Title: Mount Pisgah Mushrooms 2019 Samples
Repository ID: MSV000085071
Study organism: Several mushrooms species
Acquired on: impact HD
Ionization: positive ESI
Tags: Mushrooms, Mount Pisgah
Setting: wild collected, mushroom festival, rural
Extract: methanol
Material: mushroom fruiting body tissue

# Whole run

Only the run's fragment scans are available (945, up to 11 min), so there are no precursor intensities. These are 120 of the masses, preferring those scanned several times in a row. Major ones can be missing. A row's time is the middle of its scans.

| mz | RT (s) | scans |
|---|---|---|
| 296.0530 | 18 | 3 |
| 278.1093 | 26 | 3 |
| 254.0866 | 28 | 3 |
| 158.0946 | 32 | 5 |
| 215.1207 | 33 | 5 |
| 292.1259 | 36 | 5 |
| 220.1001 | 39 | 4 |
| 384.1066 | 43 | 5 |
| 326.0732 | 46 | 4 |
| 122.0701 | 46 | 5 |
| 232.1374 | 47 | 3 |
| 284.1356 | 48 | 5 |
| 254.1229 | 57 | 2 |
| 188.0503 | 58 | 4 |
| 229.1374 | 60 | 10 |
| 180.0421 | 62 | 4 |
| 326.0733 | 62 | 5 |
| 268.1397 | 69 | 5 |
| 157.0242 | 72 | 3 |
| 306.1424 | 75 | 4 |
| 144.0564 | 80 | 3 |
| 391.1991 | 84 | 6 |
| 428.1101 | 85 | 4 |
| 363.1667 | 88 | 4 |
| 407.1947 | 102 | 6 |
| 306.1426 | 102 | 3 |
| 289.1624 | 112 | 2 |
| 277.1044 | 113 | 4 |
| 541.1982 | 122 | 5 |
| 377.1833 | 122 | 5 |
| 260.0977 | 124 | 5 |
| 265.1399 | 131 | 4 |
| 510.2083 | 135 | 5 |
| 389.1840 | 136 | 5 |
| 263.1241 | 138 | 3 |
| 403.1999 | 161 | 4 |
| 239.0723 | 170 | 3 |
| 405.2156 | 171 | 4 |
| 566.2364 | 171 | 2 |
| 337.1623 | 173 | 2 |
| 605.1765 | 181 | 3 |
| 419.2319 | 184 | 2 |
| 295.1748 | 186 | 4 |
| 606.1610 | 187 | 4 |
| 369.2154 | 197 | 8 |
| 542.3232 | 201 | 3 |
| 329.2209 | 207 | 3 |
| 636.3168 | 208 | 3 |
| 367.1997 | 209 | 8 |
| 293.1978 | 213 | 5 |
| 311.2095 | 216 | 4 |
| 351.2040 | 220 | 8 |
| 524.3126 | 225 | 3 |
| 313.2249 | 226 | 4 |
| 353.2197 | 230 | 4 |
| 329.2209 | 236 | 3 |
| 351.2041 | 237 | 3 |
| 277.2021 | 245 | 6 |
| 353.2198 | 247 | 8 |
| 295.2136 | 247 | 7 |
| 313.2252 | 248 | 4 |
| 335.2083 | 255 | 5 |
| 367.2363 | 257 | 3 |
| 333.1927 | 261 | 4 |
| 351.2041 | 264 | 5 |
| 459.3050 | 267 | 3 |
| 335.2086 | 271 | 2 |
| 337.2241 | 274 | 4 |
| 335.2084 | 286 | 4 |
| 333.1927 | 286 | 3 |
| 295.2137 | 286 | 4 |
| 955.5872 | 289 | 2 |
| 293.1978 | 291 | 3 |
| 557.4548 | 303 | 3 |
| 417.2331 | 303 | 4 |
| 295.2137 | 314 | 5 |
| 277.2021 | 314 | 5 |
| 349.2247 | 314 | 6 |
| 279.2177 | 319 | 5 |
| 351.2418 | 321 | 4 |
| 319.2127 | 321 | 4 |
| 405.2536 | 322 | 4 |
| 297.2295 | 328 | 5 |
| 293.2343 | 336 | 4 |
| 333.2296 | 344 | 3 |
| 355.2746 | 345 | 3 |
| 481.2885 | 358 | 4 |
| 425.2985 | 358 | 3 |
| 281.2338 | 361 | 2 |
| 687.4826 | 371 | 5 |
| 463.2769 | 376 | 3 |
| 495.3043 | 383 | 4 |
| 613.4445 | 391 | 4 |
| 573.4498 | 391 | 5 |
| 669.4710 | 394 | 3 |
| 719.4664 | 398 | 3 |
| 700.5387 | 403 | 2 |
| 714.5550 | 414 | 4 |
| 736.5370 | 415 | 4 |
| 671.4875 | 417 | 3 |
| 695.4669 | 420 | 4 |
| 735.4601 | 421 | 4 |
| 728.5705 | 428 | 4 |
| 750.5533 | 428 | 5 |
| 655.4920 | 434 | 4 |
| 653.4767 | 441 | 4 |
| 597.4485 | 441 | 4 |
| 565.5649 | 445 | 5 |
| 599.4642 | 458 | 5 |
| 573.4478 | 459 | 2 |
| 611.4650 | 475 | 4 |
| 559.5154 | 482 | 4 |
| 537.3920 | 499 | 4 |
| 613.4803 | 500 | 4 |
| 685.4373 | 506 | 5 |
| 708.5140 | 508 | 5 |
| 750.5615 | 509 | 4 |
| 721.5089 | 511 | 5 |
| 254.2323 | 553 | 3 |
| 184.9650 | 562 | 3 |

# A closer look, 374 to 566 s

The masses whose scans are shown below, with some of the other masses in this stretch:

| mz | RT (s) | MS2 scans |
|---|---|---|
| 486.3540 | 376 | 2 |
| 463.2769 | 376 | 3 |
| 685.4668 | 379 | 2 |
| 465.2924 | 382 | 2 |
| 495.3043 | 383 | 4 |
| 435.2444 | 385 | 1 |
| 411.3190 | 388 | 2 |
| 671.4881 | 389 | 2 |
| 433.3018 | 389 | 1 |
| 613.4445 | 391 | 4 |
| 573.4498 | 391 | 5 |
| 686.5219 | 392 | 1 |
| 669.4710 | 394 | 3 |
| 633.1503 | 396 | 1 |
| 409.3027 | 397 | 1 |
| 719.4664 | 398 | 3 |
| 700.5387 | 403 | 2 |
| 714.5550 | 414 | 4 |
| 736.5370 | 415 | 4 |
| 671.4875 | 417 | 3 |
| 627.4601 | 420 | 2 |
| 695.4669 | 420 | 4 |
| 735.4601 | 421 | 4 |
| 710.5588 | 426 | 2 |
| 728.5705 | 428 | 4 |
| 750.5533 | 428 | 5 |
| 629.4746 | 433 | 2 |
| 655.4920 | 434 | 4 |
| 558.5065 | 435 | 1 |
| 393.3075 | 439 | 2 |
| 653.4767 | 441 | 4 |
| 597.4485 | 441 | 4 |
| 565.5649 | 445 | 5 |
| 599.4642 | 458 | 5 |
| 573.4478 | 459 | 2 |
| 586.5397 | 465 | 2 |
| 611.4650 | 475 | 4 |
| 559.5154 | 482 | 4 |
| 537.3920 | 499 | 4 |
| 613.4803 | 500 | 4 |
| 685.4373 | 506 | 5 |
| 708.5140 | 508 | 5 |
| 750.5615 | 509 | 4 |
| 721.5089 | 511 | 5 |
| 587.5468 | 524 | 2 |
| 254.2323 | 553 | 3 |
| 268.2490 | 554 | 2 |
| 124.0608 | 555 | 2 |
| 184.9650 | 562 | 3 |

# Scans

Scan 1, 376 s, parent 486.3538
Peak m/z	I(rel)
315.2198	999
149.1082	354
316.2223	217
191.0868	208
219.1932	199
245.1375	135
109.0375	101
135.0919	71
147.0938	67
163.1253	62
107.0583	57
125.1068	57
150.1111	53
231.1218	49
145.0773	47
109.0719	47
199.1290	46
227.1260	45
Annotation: Low-mass fragments fit 135.0919 C8H11N2+, 125.1068 C7H13N2+.

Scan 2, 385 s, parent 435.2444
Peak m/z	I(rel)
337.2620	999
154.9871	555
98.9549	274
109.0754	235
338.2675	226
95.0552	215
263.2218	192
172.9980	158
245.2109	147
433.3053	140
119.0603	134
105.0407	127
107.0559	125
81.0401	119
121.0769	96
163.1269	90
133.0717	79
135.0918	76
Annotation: Low-mass fragments fit 135.0918 C8H11N2+, 119.0603 C7H7N2+, 109.0754 C6H9N2+.

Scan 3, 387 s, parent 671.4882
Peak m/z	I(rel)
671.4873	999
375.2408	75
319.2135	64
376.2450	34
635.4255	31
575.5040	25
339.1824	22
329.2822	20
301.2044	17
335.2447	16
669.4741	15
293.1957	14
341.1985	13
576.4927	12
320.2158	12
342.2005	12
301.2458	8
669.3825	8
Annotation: Not annotated.

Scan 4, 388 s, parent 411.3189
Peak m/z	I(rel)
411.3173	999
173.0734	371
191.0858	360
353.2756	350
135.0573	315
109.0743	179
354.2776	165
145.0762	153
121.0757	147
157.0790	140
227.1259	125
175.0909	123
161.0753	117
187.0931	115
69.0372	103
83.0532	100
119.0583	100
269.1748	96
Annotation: Low-mass fragments fit 145.0762 C9H9N2+, 121.0757 C7H9N2+.

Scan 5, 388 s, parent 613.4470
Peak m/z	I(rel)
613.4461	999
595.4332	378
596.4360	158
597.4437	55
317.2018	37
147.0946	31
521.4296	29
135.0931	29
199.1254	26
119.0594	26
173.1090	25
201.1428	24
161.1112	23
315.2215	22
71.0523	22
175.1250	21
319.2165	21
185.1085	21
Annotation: Tentative composition C38H61O6+.
Peak formulas, by exact mass:
- 613.4461: C38H61O6+ precursor
- 595.4332: C38H59O5+ (loss of H2O)

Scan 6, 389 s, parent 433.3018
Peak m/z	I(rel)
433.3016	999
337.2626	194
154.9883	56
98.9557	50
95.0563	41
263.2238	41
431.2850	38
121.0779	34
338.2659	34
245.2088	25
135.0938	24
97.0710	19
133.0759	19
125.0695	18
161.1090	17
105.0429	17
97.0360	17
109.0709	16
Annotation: Tentative composition C30H42P+. May be an in-source fragment.

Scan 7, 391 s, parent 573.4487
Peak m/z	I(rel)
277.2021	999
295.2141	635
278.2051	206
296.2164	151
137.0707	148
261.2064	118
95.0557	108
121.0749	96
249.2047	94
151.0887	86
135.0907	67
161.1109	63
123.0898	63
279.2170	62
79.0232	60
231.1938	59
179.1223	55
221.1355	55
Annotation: Not annotated.

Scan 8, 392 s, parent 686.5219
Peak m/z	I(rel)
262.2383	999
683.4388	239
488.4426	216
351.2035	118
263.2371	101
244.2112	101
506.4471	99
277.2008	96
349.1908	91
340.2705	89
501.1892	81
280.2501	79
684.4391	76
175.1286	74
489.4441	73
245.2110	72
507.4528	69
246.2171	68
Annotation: Tentatively the lipid HexCer 32:1;O4 (C38H73NO10, [M+H-H2O]+).
Peak formulas, by exact mass:
- 351.2035: C19H29NO5+•
- 277.2008: C14H29O5+
- 263.2371: C18H31O+
- 262.2383: C14H32NO3+
- 245.2110: C14H29O3+

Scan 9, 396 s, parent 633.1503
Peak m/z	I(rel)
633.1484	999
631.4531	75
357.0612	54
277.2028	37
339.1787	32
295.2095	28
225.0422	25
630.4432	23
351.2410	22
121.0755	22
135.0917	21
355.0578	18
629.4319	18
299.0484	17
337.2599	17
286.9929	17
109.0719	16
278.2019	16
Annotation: Low-mass fragments fit 135.0917 C8H11N2+, 121.0755 C7H9N2+.

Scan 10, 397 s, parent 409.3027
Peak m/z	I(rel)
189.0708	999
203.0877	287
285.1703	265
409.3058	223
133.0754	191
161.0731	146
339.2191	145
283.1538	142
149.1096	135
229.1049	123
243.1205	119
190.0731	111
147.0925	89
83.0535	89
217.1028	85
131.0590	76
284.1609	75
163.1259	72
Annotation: Low-mass fragments fit 133.0754 C8H9N2+.

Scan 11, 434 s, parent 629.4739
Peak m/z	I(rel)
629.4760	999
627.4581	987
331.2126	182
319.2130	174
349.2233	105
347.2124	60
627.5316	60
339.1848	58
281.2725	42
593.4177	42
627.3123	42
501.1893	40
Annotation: Ranked ion formulas (unconfirmed): C34H65N2O8+ 0.09.

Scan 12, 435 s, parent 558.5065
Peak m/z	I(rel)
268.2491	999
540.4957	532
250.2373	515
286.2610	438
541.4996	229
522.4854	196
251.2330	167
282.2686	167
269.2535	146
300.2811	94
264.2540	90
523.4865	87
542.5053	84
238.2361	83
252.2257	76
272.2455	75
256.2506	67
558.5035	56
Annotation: Precursor loses H2O to 540.4957, 2 H2O to 522.4854.

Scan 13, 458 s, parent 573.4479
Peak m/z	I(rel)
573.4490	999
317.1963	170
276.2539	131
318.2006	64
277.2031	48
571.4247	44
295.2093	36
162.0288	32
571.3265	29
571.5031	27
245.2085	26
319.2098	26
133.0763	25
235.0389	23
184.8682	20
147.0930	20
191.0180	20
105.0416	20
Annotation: Low-mass fragments fit 133.0763 C8H9N2+.

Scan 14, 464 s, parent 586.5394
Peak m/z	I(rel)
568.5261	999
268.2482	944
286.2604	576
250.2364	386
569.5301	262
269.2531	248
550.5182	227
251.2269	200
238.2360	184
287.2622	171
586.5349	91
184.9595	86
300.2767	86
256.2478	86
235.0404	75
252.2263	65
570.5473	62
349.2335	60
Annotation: Tentative composition C35H72NO5+. Some main peaks are unassigned, so the spectrum may be mixed.

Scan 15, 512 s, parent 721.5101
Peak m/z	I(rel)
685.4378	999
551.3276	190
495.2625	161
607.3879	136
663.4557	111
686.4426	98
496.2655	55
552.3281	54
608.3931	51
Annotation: Tentative composition C44H70N2O4P+. This ion alone may not settle the call. Some main peaks are unassigned, so the spectrum may be mixed.

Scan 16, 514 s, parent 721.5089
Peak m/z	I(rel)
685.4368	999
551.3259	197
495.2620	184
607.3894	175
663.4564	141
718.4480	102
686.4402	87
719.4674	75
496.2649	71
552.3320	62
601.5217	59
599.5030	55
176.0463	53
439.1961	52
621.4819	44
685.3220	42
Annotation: Tentative composition C44H70N2O4P+. This ion alone may not settle the call. Some main peaks are unassigned, so the spectrum may be mixed.

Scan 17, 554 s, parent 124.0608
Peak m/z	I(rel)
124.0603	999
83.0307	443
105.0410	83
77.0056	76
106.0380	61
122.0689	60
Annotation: Tentative composition C3H10NO4+. A better scan would help confirm this.

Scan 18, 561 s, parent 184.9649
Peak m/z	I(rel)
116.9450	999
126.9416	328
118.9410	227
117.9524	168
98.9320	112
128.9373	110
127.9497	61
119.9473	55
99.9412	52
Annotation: Reads as inorganic or metal-containing ion.

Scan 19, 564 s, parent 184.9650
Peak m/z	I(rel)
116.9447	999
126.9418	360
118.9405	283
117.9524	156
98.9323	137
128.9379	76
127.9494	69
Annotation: Reads as inorganic or metal-containing ion.

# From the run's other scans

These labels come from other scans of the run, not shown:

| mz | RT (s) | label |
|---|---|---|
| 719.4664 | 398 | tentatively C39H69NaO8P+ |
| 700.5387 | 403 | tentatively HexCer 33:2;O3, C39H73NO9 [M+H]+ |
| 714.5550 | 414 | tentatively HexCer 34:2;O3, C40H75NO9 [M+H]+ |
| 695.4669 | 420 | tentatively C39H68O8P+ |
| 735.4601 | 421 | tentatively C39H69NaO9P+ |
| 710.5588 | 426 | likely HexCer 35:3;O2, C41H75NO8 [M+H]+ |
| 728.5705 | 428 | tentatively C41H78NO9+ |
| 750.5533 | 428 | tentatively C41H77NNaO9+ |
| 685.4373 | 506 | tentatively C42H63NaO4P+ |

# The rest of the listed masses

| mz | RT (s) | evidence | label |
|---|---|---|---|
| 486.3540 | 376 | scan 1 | unknown |
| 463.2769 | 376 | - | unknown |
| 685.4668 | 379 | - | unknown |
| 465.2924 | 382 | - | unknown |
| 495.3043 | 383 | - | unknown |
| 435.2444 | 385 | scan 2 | unknown |
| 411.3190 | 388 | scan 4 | unknown |
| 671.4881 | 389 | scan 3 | unknown |
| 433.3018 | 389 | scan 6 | tentatively C30H42P+ |
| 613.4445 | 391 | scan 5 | tentatively C38H61O6+ |
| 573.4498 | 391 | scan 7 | unknown |
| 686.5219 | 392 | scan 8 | tentatively HexCer 32:1;O4, C38H73NO10 [M+H-H2O]+ |
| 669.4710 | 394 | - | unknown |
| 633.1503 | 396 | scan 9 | unknown |
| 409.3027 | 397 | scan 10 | unknown |
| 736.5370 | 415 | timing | probably [M+Na]+ of the molecule that gives 714.5550 (tentatively HexCer 34:2;O3) |
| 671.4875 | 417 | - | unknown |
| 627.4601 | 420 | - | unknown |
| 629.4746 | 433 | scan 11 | unknown |
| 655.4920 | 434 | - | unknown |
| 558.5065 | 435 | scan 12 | unknown |
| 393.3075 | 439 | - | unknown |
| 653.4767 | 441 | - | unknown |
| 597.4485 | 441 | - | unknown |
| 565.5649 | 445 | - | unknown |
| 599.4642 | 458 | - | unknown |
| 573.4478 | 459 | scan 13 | unknown |
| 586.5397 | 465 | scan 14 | tentatively C35H72NO5+ (the spectrum may be mixed) |
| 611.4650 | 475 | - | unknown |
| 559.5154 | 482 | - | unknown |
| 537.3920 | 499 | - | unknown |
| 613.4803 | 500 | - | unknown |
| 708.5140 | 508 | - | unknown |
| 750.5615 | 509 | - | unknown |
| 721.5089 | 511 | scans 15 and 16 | tentatively C44H70N2O4P+ (the spectrum may be mixed) |
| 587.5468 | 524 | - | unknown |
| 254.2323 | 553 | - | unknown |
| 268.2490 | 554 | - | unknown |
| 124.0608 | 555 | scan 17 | tentatively C3H10NO4+ |
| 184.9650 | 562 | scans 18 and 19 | probably an inorganic or metal-containing ion |

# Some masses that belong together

- At 414 s, 2 masses probably come from one molecule, tentatively HexCer 34:2;O3 (C40H75NO9): 714.5550 [M+H]+ and 736.5370 [M+Na]+.